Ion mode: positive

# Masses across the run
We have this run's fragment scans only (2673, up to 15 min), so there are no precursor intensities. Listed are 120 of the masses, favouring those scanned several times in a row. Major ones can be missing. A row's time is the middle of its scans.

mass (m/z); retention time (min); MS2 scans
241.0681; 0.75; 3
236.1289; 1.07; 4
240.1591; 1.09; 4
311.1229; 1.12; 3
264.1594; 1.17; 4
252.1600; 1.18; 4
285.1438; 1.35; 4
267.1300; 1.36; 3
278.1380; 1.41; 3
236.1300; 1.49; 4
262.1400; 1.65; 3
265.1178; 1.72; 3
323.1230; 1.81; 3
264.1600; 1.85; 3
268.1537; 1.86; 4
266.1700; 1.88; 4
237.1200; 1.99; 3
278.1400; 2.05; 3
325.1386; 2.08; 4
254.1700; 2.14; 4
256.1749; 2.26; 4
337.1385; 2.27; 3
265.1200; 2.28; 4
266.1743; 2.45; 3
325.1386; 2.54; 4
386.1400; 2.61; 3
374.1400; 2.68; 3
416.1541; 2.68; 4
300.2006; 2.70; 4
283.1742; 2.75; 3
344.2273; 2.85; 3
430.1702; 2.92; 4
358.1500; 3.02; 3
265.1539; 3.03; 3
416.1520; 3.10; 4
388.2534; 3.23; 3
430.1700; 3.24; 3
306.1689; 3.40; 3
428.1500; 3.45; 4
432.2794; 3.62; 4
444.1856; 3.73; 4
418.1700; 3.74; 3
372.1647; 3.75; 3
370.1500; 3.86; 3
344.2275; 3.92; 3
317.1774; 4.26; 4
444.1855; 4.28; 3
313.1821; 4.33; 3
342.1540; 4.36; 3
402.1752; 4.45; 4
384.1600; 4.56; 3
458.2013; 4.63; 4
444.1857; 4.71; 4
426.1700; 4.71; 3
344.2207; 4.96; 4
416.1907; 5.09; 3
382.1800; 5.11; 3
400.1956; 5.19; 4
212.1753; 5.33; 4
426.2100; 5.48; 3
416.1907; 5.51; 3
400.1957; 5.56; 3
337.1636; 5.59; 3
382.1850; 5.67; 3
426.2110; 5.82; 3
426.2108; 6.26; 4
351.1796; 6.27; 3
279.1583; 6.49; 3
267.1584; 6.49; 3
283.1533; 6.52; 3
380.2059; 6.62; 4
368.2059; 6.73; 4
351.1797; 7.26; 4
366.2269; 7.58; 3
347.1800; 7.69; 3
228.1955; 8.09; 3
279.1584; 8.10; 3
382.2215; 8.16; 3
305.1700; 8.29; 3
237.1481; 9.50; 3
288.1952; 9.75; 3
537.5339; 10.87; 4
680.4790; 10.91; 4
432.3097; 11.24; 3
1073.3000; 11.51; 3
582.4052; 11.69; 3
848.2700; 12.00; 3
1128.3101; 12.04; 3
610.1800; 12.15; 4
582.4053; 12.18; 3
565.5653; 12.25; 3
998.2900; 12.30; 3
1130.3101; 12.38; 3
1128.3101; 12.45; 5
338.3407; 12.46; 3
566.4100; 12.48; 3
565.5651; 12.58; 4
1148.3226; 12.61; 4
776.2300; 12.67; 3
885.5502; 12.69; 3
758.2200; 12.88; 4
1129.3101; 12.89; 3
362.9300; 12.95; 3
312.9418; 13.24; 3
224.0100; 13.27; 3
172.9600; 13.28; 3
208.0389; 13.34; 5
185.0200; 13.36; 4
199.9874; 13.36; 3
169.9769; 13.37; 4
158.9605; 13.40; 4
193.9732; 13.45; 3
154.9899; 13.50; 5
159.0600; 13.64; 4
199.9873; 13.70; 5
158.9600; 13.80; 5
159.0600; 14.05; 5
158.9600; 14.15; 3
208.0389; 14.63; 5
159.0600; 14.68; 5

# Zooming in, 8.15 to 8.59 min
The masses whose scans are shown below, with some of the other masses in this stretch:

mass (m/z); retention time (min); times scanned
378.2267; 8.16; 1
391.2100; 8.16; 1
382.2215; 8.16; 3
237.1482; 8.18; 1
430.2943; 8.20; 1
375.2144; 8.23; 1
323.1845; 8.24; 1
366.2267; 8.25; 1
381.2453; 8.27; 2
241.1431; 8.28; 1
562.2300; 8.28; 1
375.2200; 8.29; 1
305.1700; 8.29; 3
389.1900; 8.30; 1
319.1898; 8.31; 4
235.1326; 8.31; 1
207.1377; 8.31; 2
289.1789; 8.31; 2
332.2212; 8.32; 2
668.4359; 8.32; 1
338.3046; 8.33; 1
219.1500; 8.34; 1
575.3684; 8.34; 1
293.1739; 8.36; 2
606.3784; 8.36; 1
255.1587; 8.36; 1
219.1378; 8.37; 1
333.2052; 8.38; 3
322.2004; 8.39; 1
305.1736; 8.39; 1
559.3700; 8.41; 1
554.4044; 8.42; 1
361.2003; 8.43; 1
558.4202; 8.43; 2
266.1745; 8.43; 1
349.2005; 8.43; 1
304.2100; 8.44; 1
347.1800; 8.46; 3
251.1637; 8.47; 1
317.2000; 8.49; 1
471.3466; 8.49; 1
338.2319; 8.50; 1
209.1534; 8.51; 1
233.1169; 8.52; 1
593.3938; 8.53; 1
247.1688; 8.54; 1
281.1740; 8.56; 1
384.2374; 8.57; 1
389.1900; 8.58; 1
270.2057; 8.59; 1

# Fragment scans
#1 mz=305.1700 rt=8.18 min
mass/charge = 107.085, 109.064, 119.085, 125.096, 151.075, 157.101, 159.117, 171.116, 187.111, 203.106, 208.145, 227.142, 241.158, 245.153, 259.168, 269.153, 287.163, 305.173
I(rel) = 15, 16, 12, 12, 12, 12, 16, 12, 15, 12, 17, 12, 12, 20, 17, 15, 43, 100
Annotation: Fragments with one fitting formula: 125.096 C8H13O+, 119.085 C9H11+, 109.064 C7H9O+, 107.085 C8H11+.

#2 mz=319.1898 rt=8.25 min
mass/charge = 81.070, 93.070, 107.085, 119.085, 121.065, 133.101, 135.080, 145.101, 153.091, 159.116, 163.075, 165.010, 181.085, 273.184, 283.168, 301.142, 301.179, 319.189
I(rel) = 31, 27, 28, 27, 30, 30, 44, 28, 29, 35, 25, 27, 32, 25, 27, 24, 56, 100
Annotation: Composition C19H27O4+; not identified further. Estimated probability 1.00.
Annotated peaks: 81.070: C6H9+; 93.070: C7H9+; 107.085: C8H11+; 119.085: C9H11+; 121.065: C8H9O+; 135.080: C9H11O+; 153.091: C9H13O2+; 159.116: C12H15+; 163.075: C10H11O2+; 181.085: C10H13O3+; 273.184: C18H25O2+; 283.168: C19H23O2+; 301.179: C19H25O3+; 319.189: C19H27O4+ (precursor)

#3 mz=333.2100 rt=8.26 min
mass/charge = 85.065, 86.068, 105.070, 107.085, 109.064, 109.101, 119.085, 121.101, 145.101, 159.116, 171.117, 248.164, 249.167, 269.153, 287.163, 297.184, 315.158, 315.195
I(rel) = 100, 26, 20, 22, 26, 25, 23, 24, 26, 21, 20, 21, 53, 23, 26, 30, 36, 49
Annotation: Fragments with one fitting formula: 171.117 C13H15+, 159.116 C12H15+, 119.085 C9H11+, 109.101 C8H13+, 109.064 C7H9O+, 107.085 C8H11+, 105.070 C8H9+, 85.065 C5H9O+.

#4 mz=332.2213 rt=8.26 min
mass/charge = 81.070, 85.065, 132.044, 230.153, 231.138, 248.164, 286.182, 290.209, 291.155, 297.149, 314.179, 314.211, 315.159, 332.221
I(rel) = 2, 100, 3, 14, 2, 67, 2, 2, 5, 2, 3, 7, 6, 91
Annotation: Composition C20H30NO3+; not identified further. Estimated probability 1.00.
Annotated peaks: 85.065: C5H9O+; 230.153: C15H20NO+; 248.164: C15H22NO2+; 314.211: C20H28NO2+; 332.221: C20H30NO3+ (precursor)

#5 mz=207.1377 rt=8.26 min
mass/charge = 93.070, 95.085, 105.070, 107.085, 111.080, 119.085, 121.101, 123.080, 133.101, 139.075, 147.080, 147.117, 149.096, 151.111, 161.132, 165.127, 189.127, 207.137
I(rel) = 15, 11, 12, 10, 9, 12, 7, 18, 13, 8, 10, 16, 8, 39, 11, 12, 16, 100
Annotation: Composition C13H19O2+; not identified further. Estimated probability 1.00.
Annotated peaks: 93.070: C7H9+; 95.085: C7H11+; 105.070: C8H9+; 107.085: C8H11+; 111.080: C7H11O+; 119.085: C9H11+; 123.080: C8H11O+; 139.075: C8H11O2+; 147.080: C10H11O+; 147.117: C11H15+; 149.096: C10H13O+; 151.111: C10H15O+; 161.132: C12H17+; 165.127: C11H17O+; 189.127: C13H17O+; 207.137: C13H19O2+ (precursor)

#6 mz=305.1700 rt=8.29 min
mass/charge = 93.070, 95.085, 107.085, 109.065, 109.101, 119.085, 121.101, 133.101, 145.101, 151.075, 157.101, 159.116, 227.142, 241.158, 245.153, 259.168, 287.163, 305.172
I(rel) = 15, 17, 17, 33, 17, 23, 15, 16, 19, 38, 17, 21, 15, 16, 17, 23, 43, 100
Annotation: Reads as calcium adduct ion (CaC13H31NO2S+). Estimated probability 0.53.

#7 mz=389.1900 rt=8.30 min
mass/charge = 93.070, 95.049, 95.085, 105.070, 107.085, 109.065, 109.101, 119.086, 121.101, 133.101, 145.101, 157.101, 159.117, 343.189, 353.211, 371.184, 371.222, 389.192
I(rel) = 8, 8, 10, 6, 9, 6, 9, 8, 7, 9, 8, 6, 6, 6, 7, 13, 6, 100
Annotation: Best ion formula, uncertain: C20H30NaO6+. Estimated probability 0.78.
Annotated peaks: 93.070: C7H9+; 95.049: C6H7O+; 95.085: C7H11+; 105.070: C8H9+; 107.085: C8H11+; 109.065: C7H9O+; 109.101: C8H13+; 119.086: C9H11+; 157.101: C12H13+; 159.117: C12H15+; 371.184: C20H28NaO5+; 389.192: C20H30NaO6+ (precursor)

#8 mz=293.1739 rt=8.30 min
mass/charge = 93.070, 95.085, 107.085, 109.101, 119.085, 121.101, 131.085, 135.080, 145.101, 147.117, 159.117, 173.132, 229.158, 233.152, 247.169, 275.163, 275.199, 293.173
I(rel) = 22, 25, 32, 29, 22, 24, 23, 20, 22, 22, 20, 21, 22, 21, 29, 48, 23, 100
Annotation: Level 3: related to the [M+H]+ ion of parthenolide, C=C1C(=O)OC2C1CCC(C)=CCCC1(C)OC21, with +C2H4O (+44.0262 Da). Formula C17H24O4, [M+H]+. The link is tentative.
Annotated peaks: 93.070: C7H9+; 95.085: C7H11+; 107.085: C8H11+; 109.101: C8H13+; 119.085: C9H11+; 131.085: C10H11+; 135.080: C9H11O+; 147.117: C11H15+; 159.117: C12H15+; 229.158: C16H21O+; 233.152: C15H21O2+; 247.169: C16H23O2+; 275.163: C17H23O3+; 293.173: C17H25O4+ (precursor)

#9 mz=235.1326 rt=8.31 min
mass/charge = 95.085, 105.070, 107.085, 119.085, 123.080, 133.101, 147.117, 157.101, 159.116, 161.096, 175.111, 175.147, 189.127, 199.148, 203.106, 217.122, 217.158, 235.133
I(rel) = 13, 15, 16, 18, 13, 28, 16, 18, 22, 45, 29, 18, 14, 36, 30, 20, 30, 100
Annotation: Composition C14H19O3+; not identified further. Estimated probability 1.00.
Annotated peaks: 95.085: C7H11+; 105.070: C8H9+; 107.085: C8H11+; 119.085: C9H11+; 123.080: C8H11O+; 147.117: C11H15+; 157.101: C12H13+; 159.116: C12H15+; 161.096: C11H13O+; 175.111: C12H15O+; 189.127: C13H17O+; 203.106: C13H15O2+; 217.122: C14H17O2+; 235.133: C14H19O3+ (precursor)

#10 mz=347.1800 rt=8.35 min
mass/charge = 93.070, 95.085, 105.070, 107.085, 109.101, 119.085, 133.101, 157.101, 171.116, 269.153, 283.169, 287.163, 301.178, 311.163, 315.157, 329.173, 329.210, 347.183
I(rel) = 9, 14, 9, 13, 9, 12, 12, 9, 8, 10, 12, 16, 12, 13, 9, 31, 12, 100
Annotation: Fragments with one fitting formula: 171.116 C13H15+, 157.101 C12H13+, 119.085 C9H11+, 109.101 C8H13+, 107.085 C8H11+, 105.070 C8H9+, 95.085 C7H11+, 93.070 C7H9+.

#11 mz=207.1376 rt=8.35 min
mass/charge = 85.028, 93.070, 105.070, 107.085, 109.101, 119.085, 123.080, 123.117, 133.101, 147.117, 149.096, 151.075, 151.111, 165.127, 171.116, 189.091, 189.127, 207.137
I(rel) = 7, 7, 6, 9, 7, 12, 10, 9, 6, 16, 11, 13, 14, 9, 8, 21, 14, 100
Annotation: Composition C13H19O2+; not identified further. Estimated probability 1.00.
Annotated peaks: 85.028: C4H5O2+; 93.070: C7H9+; 105.070: C8H9+; 107.085: C8H11+; 109.101: C8H13+; 119.085: C9H11+; 123.080: C8H11O+; 123.117: C9H15+; 147.117: C11H15+; 149.096: C10H13O+; 151.075: C9H11O2+; 151.111: C10H15O+; 165.127: C11H17O+; 171.116: C13H15+; 189.127: C13H17O+; 207.137: C13H19O2+ (precursor)

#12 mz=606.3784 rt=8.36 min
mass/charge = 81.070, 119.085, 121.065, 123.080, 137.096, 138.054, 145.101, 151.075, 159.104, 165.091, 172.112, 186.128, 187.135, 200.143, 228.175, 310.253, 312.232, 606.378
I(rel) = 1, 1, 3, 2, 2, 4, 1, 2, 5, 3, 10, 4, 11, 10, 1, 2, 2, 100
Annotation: Candidate ion formulas, none certain: C37H52NO6+ 0.61. If C37H52NO6+: fragment formulas: 312.232 C21H30NO+, 310.253 C22H32N+, 200.143 C14H18N+, 186.128 C13H16N+, 172.112 C12H14N+, 165.091 C10H13O2+, 151.075 C9H11O2+, 138.054 C7H8NO2+, 137.096 C9H13O+, 123.080 C8H11O+, 121.065 C8H9O+, 119.085 C9H11+, 81.070 C6H9+.

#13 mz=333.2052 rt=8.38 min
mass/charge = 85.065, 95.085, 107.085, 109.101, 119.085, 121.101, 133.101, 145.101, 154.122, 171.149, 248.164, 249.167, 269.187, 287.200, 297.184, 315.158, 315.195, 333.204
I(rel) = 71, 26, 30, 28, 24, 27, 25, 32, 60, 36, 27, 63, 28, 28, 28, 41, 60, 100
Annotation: Likely formula C20H28O4 ([M+H]+, ion C20H29O4+). Estimated probability 0.84.
Annotated peaks: 85.065: C5H9O+; 95.085: C7H11+; 107.085: C8H11+; 109.101: C8H13+; 119.085: C9H11+; 287.200: C19H27O2+; 297.184: C20H25O2+; 315.195: C20H27O3+; 333.204: C20H29O4+ (precursor)

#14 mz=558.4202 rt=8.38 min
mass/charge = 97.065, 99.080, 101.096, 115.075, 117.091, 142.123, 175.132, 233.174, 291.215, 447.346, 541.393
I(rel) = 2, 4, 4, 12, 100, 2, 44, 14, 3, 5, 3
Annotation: Tentatively PPG (9), CC(O)COC(C)COC(C)COC(C)COC(C)COC(C)COC(C)COC(C)COC(C)CO (C27H56O10, [M+NH4]+). Estimated probability 0.67. Class: Organooxygen compounds.
Candidates for C27H56O10 [M+NH4]+, with the chance of each: PPG (9), CC(O)COC(C)COC(C)COC(C)COC(C)COC(C)COC(C)COC(C)COC(C)CO: 0.67; something else: 0.33
Annotated peaks: 101.096: C6H13O+; 115.075: C6H11O2+; 117.091: C6H13O2+; 175.132: C9H19O3+; 233.174: C12H25O4+

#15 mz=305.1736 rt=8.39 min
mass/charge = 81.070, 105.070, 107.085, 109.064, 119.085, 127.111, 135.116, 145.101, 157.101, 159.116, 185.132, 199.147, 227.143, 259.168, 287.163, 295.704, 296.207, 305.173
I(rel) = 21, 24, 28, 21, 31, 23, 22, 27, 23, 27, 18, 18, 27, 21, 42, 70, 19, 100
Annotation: Composition C18H25O4+; not identified further. Estimated probability 1.00.
Annotated peaks: 81.070: C6H9+; 105.070: C8H9+; 107.085: C8H11+; 109.064: C7H9O+; 119.085: C9H11+; 127.111: C8H15O+; 135.116: C10H15+; 157.101: C12H13+; 159.116: C12H15+; 185.132: C14H17+; 199.147: C15H19+; 227.143: C16H19O+; 259.168: C17H23O2+; 287.163: C18H23O3+; 305.173: C18H25O4+ (precursor)

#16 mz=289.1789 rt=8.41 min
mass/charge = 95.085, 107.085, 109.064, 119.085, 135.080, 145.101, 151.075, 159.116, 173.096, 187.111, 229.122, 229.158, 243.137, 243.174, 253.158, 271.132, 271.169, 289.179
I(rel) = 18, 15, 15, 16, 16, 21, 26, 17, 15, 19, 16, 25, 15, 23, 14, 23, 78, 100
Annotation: Composition C18H25O3+; not identified further. Estimated probability 0.99.
Candidates for C18H24O3 [M+H]+, with the chance of each: CC(=O)C=CC=C(C)C=CC1=C(C)C(=O)C(O)CC1(C)C: 0.10; something else: 0.90
Annotated peaks: 95.085: C7H11+; 107.085: C8H11+; 109.064: C7H9O+; 119.085: C9H11+; 135.080: C9H11O+; 151.075: C9H11O2+; 159.116: C12H15+; 173.096: C12H13O+; 187.111: C13H15O+; 229.122: C15H17O2+; 229.158: C16H21O+; 243.137: C16H19O2+; 243.174: C17H23O+; 253.158: C18H21O+; 271.169: C18H23O2+; 289.179: C18H25O3+ (precursor)

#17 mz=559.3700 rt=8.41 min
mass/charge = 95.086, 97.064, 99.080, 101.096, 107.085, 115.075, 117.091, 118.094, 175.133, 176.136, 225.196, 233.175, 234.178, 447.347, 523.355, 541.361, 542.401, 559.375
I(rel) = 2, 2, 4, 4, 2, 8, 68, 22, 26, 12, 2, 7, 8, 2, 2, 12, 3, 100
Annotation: Fragments with one fitting formula: 117.091 C6H13O2+, 115.075 C6H11O2+, 101.096 C6H13O+, 99.080 C6H11O+.

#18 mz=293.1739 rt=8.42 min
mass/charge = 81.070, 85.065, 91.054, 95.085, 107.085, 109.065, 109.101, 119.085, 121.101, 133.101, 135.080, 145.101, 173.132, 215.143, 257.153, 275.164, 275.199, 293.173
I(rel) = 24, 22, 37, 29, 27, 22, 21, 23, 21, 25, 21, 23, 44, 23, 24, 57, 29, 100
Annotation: Composition C17H25O4+; not identified further. Estimated probability 0.99.
Annotated peaks: 81.070: C6H9+; 85.065: C5H9O+; 91.054: C7H7+; 95.085: C7H11+; 107.085: C8H11+; 109.065: C7H9O+; 109.101: C8H13+; 119.085: C9H11+; 135.080: C9H11O+; 173.132: C13H17+; 215.143: C15H19O+; 257.153: C17H21O2+; 275.164: C17H23O3+; 293.173: C17H25O4+ (precursor)

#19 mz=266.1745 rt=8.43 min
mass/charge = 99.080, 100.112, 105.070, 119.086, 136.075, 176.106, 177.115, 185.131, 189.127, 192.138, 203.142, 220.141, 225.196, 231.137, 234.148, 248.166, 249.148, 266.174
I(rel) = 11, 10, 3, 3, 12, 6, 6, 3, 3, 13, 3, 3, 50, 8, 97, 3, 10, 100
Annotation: Composition C15H24NO3+; not identified further. Estimated probability 1.00.
Annotated peaks: 99.080: C6H11O+; 100.112: C6H14N+; 136.075: C8H10NO+; 176.106: C11H14NO+; 192.138: C12H18NO+; 231.137: C15H19O2+; 234.148: C14H20NO2+; 249.148: C15H21O3+; 266.174: C15H24NO3+ (precursor)

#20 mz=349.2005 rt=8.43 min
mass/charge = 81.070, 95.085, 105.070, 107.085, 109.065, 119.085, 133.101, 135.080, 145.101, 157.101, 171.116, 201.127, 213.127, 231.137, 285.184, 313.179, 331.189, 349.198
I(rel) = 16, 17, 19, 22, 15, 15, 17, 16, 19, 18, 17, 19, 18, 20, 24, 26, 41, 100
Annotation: Likely formula C20H28O5 ([M+H]+, ion C20H29O5+). Estimated probability 0.87.
Annotated peaks: 81.070: C6H9+; 95.085: C7H11+; 105.070: C8H9+; 107.085: C8H11+; 109.065: C7H9O+; 119.085: C9H11+; 135.080: C9H11O+; 157.101: C12H13+; 171.116: C13H15+; 201.127: C14H17O+; 213.127: C15H17O+; 231.137: C15H19O2+; 285.184: C19H25O2+; 313.179: C20H25O3+; 331.189: C20H27O4+; 349.198: C20H29O5+ (precursor)

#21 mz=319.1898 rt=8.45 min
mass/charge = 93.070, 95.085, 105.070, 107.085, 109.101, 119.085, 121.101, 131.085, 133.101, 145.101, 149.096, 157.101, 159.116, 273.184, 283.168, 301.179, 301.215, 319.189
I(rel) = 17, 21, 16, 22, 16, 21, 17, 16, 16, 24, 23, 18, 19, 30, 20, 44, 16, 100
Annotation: Composition C19H27O4+; not identified further. Estimated probability 1.00.
Annotated peaks: 93.070: C7H9+; 95.085: C7H11+; 105.070: C8H9+; 107.085: C8H11+; 109.101: C8H13+; 119.085: C9H11+; 131.085: C10H11+; 149.096: C10H13O+; 157.101: C12H13+; 159.116: C12H15+; 273.184: C18H25O2+; 283.168: C19H23O2+; 301.179: C19H25O3+; 319.189: C19H27O4+ (precursor)

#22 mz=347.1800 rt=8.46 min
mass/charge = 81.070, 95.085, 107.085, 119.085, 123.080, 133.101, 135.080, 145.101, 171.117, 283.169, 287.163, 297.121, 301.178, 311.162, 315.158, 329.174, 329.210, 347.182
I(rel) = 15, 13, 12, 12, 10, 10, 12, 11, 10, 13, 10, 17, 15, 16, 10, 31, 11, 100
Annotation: Fragments with one fitting formula: 171.117 C13H15+, 135.080 C9H11O+, 123.080 C8H11O+, 119.085 C9H11+, 107.085 C8H11+, 95.085 C7H11+, 81.070 C6H9+.

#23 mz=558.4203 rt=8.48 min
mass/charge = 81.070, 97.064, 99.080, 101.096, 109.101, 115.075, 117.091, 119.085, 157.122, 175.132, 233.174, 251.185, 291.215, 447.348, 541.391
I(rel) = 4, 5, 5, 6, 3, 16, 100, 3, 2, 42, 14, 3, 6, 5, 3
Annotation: Tentatively PPG (9), CC(O)COC(C)COC(C)COC(C)COC(C)COC(C)COC(C)COC(C)COC(C)CO (C27H56O10, [M+NH4]+). Estimated probability 0.67. Class: Organooxygen compounds.
Candidates for C27H56O10 [M+NH4]+, with the chance of each: PPG (9), CC(O)COC(C)COC(C)COC(C)COC(C)COC(C)COC(C)COC(C)COC(C)CO: 0.67; something else: 0.33
Annotated peaks: 97.064: C6H9O+; 99.080: C6H11O+; 101.096: C6H13O+; 115.075: C6H11O2+; 117.091: C6H13O2+; 175.132: C9H19O3+; 233.174: C12H25O4+; 291.215: C15H31O5+

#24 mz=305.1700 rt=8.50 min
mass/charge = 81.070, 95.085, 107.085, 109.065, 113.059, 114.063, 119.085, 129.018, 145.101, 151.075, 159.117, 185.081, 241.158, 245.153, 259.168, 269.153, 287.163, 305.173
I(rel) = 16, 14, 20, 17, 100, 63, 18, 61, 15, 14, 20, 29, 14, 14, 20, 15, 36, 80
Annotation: Fragments with one fitting formula: 159.117 C12H15+, 119.085 C9H11+, 113.059 C6H9O2+, 109.065 C7H9O+, 107.085 C8H11+, 95.085 C7H11+, 81.070 C6H9+.

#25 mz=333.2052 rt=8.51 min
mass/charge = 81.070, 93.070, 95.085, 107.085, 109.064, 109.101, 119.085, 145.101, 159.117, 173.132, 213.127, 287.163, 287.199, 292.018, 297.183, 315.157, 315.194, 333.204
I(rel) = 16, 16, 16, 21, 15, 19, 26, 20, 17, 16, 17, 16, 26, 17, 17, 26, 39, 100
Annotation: Likely formula C20H28O4 ([M+H]+, ion C20H29O4+). Estimated probability 0.88.
Annotated peaks: 81.070: C6H9+; 93.070: C7H9+; 95.085: C7H11+; 107.085: C8H11+; 109.064: C7H9O+; 109.101: C8H13+; 119.085: C9H11+; 159.117: C12H15+; 173.132: C13H17+; 213.127: C15H17O+; 287.163: C18H23O3+; 287.199: C19H27O2+; 297.183: C20H25O2+; 315.194: C20H27O3+; 333.204: C20H29O4+ (precursor)

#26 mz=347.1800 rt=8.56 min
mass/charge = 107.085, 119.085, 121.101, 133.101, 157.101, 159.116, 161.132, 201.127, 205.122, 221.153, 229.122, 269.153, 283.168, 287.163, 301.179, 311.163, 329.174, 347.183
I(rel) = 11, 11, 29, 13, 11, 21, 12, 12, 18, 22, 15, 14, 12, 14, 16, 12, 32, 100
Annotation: Fragments with one fitting formula: 161.132 C12H17+, 159.116 C12H15+, 157.101 C12H13+, 119.085 C9H11+, 107.085 C8H11+.

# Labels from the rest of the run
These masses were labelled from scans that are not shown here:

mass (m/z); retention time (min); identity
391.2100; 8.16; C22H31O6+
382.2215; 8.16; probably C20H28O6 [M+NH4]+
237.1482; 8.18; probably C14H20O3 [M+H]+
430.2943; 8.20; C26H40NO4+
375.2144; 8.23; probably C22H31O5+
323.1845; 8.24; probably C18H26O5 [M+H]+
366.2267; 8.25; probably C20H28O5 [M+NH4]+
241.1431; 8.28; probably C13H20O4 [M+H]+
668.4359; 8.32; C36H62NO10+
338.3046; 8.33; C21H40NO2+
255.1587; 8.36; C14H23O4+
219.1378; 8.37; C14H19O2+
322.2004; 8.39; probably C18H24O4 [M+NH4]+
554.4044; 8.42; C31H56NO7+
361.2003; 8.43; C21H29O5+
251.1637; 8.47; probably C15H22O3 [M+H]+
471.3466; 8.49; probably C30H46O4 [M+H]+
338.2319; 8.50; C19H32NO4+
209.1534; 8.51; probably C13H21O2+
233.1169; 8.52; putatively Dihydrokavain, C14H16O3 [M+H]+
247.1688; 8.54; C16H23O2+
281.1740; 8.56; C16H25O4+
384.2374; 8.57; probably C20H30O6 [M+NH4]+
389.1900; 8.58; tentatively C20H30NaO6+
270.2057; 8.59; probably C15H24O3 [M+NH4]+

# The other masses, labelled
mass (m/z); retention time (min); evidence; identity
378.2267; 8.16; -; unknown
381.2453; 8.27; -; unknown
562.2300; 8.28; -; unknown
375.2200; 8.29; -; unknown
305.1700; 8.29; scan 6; probably a calcium adduct ion
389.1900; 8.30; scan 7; tentatively C20H30NaO6+
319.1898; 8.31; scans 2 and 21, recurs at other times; C19H27O4+ (perhaps background, or a peak's tail)
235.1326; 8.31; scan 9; C14H19O3+
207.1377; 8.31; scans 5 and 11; C13H19O2+
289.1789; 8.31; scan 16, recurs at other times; C18H25O3+ (perhaps background, or a peak's tail)
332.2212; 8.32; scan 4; C20H30NO3+
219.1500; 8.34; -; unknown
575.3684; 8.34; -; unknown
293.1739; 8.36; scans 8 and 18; probably C17H24O4 [M+H]+
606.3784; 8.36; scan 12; unknown
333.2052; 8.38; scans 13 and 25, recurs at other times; probably C20H28O4 [M+H]+ (perhaps background, or a peak's tail)
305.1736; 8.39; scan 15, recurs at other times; C18H25O4+ (perhaps background, or a peak's tail)
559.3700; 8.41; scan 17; unknown
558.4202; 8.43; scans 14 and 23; tentatively PPG (9), C27H56O10 [M+NH4]+, usually a lab contaminant
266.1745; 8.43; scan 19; C15H24NO3+
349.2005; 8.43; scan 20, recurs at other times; probably C20H28O5 [M+H]+ (perhaps background, or a peak's tail)
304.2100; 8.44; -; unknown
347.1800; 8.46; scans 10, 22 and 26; unknown
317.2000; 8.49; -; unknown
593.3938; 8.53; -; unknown